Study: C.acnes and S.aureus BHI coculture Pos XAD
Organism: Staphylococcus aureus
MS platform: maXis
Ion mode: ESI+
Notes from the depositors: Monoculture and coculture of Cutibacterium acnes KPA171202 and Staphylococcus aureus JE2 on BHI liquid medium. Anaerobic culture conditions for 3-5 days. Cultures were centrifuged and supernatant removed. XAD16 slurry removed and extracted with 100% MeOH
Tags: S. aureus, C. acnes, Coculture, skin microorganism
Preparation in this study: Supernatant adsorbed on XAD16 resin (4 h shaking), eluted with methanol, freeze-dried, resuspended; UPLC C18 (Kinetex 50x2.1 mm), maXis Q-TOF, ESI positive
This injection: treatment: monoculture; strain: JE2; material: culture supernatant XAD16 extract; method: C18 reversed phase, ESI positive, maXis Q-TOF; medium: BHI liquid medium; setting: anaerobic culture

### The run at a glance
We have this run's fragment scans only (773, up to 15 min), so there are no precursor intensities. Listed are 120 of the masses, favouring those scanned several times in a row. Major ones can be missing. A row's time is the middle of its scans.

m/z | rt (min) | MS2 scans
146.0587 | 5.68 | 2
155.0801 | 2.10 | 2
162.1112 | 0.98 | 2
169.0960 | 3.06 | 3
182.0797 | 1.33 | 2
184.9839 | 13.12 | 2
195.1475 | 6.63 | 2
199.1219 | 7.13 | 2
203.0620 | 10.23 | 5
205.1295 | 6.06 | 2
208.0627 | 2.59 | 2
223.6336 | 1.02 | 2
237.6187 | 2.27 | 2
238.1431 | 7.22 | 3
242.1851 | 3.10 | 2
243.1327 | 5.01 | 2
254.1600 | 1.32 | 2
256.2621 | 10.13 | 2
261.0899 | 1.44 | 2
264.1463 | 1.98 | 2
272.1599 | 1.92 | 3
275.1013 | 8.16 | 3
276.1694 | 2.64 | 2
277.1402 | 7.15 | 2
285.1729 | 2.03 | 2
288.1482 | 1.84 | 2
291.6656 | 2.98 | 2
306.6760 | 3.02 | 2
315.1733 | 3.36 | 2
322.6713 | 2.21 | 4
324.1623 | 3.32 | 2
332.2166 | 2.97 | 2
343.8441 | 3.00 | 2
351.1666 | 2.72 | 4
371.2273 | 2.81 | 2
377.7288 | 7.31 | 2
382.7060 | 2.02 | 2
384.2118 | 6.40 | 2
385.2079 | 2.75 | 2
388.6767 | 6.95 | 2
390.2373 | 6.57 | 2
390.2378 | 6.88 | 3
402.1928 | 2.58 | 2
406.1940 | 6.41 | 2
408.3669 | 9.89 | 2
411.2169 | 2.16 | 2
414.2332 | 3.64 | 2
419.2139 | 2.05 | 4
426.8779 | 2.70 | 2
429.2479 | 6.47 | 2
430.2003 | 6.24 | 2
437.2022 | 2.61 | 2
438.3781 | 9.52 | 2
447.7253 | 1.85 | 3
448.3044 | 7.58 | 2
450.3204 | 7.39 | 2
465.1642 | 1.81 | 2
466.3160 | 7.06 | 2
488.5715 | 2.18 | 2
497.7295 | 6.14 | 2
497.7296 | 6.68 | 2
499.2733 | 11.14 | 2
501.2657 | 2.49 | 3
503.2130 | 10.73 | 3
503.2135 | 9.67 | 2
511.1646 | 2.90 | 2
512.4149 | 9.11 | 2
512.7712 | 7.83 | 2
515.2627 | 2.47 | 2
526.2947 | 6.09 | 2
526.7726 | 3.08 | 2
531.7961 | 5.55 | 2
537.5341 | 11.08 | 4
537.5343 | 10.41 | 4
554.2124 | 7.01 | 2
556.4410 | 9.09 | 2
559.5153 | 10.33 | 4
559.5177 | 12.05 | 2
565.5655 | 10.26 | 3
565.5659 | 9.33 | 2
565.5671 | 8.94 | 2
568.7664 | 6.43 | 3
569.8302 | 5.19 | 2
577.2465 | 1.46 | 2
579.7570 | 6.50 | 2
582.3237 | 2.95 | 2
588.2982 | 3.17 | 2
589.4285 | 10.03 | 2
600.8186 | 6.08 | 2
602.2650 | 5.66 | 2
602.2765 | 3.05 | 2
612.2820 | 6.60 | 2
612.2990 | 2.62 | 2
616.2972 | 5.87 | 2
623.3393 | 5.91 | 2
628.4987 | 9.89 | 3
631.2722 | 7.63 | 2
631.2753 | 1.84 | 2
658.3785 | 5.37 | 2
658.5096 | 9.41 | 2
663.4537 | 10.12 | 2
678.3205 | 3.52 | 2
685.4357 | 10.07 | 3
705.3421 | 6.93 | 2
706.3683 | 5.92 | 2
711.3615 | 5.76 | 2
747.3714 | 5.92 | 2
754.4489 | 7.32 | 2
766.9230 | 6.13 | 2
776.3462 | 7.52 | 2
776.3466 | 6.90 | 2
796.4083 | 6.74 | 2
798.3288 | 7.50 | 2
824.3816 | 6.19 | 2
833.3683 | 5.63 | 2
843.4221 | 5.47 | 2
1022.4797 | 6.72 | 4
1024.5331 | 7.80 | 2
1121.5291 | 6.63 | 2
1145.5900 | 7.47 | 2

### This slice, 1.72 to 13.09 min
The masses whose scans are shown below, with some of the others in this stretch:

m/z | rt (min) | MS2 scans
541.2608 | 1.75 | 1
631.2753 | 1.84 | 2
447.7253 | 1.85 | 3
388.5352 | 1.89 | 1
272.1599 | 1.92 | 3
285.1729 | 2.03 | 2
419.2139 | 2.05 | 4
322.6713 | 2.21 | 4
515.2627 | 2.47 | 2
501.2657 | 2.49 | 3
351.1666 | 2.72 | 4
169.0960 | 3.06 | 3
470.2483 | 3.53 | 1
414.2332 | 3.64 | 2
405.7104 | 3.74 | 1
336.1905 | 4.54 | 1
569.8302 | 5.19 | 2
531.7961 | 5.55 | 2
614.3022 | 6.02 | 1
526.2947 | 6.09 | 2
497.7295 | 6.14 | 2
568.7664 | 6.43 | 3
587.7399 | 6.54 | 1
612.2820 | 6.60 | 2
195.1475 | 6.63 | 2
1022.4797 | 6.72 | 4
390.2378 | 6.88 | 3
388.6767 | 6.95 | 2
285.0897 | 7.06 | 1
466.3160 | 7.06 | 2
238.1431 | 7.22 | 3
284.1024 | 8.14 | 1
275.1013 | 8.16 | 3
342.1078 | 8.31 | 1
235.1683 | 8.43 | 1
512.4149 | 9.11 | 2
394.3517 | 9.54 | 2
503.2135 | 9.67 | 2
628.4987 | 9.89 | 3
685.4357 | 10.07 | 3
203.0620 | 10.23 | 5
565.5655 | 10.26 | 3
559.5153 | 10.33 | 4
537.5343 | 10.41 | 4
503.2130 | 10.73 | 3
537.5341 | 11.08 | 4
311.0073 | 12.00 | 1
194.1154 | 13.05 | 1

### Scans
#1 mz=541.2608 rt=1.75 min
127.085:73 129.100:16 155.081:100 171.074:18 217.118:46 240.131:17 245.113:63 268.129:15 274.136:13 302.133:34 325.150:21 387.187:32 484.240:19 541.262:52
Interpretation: No confident match or formula.

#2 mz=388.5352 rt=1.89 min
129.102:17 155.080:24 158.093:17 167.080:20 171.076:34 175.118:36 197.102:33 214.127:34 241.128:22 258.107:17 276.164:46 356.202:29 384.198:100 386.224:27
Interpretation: Fragments with one fitting formula: 129.102 C6H13N2O+.

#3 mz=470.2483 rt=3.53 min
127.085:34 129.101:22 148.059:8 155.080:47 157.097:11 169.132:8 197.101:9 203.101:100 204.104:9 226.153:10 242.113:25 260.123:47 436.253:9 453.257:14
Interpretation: Tentative formulas, best first: C22H36N3O8+ 0.17.

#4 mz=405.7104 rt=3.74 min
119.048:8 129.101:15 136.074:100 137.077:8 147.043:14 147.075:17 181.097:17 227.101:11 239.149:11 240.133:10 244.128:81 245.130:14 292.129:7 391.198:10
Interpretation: Fragments with one fitting formula: 147.075 C5H11N2O3+.

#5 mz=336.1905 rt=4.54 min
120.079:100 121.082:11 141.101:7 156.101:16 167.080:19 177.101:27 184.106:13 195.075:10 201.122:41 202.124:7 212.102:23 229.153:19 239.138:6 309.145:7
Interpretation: Ion formula probably C18H22N7+. The call may need more than this one scan.

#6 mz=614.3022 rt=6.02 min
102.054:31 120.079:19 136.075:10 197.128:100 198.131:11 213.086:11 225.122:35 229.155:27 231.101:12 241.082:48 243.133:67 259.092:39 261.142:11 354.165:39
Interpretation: Ion formula C27H44N5O11+; adduct and structure open.
Peak assignments: m/z 102.054 C4H8NO2+; m/z 120.079 C8H10N+; m/z 136.075 C8H10NO+; m/z 197.128 C10H17N2O2+; m/z 213.086 C9H13N2O4+; m/z 225.122 C11H17N2O3+; m/z 229.155 C11H21N2O3+; m/z 231.101 C14H15O3+; m/z 241.082 C13H11N3O2+•; m/z 243.133 C11H19N2O4+; m/z 259.092 C10H15N2O6+; m/z 261.142 C11H21N2O5+

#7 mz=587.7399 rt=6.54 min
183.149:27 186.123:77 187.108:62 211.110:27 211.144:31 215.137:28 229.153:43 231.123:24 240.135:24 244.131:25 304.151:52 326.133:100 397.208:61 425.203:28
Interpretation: Unassigned.

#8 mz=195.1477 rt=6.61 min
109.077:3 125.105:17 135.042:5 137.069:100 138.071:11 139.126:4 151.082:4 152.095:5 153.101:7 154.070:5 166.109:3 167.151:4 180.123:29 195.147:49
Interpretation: Ion formula C11H19N2O+; adduct and structure open.
Peak assignments: m/z 125.105 C7H13N2+ loss of C4H6O; m/z 137.069 C7H9N2O+ loss of C4H10; m/z 153.101 C8H13N2O+ loss of C3H6; m/z 180.123 C10H16N2O+•; m/z 195.147 C11H19N2O+ (precursor)

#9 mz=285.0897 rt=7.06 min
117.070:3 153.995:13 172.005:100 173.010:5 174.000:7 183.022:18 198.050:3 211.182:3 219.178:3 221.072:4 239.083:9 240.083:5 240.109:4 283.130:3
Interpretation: C12H17N2O4S+; most likely C12H16N2O4S as [M+H]+. No structure assigned.
Candidates for C12H16N2O4S [M+H]+, with the chance of each: CC(=O)c1nc(C(=O)NC(CC(C)C)C(=O)O)cs1 (in silico) 0.21; none of these 0.79
Peak assignments: m/z 153.995 C6H4NO2S+ loss of C6H13NO2; m/z 172.005 C6H6NO3S+ loss of C6H11NO; m/z 183.022 C7H7N2O2S+ loss of C5H10O2; m/z 239.083 C11H15N2O2S+ loss of CH2O2

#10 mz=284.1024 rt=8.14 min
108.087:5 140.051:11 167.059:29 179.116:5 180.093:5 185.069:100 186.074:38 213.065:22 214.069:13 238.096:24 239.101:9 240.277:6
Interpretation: C15H14N3O3+; most likely C15H13N3O3 as [M+H]+. No structure assigned. Likely class: Indoles and derivatives.
Candidates for C15H13N3O3 [M+H]+, with the chance of each: 2-(9H-pyrido[3,4-b]indole-3-carbonylamino)propanoic acid, CC(NC(=O)c1cc2c(cn1)[nH]c1ccccc12)C(=O)O 0.51; CC(NC(=O)c1nccc2c1[nH]c1ccccc12)C(=O)O (in silico) 0.08; none of these 0.41
Peak assignments: m/z 167.059 C11H7N2+ loss of C4H7NO3; m/z 185.069 C11H9N2O+ loss of C4H5NO2; m/z 213.065 C12H9N2O2+ loss of C3H5NO; m/z 238.096 C14H12N3O+ loss of CH2O2

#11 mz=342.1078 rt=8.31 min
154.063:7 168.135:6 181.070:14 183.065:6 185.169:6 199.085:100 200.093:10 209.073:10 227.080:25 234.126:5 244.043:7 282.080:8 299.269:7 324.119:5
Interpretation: C17H16N3O5+; most likely C17H15N3O5 as [M+H]+. No structure assigned. A better scan would help confirm this.
Candidates for C17H15N3O5 [M+H]+, with the chance of each: Cc1nc(C(=O)NC(CC(=O)O)C(=O)O)cc2c1[nH]c1ccccc12 (in silico) 0.14; none of these 0.86
Peak assignments: m/z 154.063 C11H8N+ loss of C6H8N2O5; m/z 199.085 C12H11N2O+ loss of C5H5NO4; m/z 227.080 C13H11N2O2+ loss of C4H5NO3

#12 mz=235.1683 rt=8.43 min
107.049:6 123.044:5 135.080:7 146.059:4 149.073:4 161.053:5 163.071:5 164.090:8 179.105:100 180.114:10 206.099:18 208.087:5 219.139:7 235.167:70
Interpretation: C15H23O2+; most likely C15H22O2 as [M+H]+. No structure assigned.
Peak assignments: m/z 107.049 C7H7O+ loss of C8H16O; m/z 123.044 C7H7O2+ loss of C8H16; m/z 135.080 C9H11O+ loss of C6H12O; m/z 179.105 C11H15O2+ loss of C4H8; m/z 235.167 C15H23O2+ (precursor)

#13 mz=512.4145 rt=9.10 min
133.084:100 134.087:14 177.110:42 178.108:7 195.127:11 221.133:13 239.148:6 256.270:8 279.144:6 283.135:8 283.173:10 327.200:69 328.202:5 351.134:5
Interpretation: C26H58NO8+; most likely C26H54O8 as [M+NH4]+. No structure assigned.
Candidates for C26H54O8 [M+NH4]+, with the chance of each: Dodecylheptaglycol, CCCCCCCCCCCCOCCOCCOCCOCCOCCOCCOCCO 0.38; CCCCCCCCCCC(C)OCCOCCOCCOCCOCCOCCOCCO (in silico) 0.04; CCCCCCCC(CCCC)OCCOCCOCCOCCOCCOCCOCCO 0.04; none of these 0.54
Peak assignments: m/z 133.084 C6H13O3+; m/z 177.110 C8H17O4+; m/z 239.148 C10H23O6+; m/z 283.173 C12H27O7+; m/z 327.200 C14H31O8+ loss of C12H27N

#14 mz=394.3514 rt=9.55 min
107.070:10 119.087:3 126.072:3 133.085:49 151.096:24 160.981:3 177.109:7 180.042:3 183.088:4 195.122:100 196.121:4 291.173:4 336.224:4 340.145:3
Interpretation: C21H48NO5+; most likely C21H44O5 as [M+NH4]+. No structure assigned. Likely class: Organooxygen compounds.
Candidates for C21H44O5 [M+NH4]+, with the chance of each: 2-[2-[2-(2-tridecoxyethoxy)ethoxy]ethoxy]ethanol, CCCCCCCCCCCCCOCCOCCOCCOCCO 0.43; 2-[2-[2-(2-tridecan-7-yloxyethoxy)ethoxy]ethoxy]ethanol, CCCCCCC(CCCCCC)OCCOCCOCCOCCO 0.03; CCCCCCCCCCCC(C)OCCOCCOCCOCCO (in silico) 0.03; none of these 0.51
Peak assignments: m/z 107.070 C4H11O3+; m/z 151.096 C6H15O4+; m/z 195.122 C8H19O5+ loss of C13H29N

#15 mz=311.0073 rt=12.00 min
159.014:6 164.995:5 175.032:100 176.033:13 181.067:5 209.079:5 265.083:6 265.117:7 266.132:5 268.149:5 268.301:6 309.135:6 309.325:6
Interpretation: Tentative formulas, best first: C10H7N4O6S+ 0.19.

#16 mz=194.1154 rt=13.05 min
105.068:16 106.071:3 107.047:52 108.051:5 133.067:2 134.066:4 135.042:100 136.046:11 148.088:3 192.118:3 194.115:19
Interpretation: Ion formula C11H16NO2+; adduct and structure open.
Peak assignments: m/z 105.068 C8H9+ loss of C3H7NO2; m/z 107.047 C7H7O+ loss of C4H9NO; m/z 135.042 C8H7O2+ loss of C3H9N; m/z 194.115 C11H16NO2+ (precursor)

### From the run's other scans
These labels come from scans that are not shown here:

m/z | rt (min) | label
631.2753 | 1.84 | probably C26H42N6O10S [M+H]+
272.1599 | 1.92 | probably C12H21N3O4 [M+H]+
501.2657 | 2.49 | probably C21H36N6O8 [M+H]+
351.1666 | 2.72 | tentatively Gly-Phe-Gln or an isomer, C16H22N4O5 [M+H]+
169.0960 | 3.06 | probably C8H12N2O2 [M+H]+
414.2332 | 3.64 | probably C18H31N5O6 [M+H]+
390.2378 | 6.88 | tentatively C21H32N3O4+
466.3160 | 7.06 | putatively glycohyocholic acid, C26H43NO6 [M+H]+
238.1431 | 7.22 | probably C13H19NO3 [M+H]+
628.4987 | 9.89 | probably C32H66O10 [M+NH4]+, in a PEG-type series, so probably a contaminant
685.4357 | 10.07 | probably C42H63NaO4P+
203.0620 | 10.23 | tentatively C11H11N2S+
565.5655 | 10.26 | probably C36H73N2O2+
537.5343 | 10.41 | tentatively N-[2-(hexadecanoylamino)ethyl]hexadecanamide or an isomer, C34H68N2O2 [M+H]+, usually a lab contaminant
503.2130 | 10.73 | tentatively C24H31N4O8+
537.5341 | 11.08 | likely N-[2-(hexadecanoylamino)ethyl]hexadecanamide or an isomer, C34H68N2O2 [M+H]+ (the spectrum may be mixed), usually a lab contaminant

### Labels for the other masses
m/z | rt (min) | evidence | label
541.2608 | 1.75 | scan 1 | not assigned
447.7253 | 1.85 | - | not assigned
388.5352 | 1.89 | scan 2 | not assigned
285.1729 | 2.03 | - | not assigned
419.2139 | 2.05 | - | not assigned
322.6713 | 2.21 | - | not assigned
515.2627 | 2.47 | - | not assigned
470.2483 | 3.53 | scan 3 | not assigned
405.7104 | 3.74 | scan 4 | not assigned
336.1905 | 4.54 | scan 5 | tentatively C18H22N7+
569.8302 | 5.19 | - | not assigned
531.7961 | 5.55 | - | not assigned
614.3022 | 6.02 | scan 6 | C27H44N5O11+
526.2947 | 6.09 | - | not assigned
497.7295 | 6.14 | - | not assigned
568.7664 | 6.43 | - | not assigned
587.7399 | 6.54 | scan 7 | not assigned
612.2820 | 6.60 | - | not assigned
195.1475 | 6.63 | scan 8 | C11H19N2O+
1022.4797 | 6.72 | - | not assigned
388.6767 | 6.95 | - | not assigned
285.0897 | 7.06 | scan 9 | probably C12H16N2O4S [M+H]+
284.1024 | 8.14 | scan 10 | probably C15H13N3O3 [M+H]+
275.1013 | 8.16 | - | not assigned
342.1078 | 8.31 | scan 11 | probably C17H15N3O5 [M+H]+
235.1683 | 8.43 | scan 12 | probably C15H22O2 [M+H]+
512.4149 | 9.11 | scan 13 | probably C26H54O8 [M+NH4]+, in a PEG-type series, so probably a contaminant
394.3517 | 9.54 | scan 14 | probably C21H44O5 [M+NH4]+, in a PEG-type series, so probably a contaminant
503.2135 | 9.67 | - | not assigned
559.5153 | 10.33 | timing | probably [M+Na]+ of the molecule that gives 537.5343 (tentatively N-[2-(hexadecanoylamino)ethyl]hexadecanamide or an isomer), usually a lab contaminant
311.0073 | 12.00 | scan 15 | not assigned
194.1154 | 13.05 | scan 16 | C11H16NO2+

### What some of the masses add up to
- At 10.41 min, 2 masses probably come from one molecule, tentatively N-[2-(hexadecanoylamino)ethyl]hexadecanamide or an isomer (C34H68N2O2), usually a lab contaminant: 537.5343 [M+H]+ and 559.5153 [M+Na]+.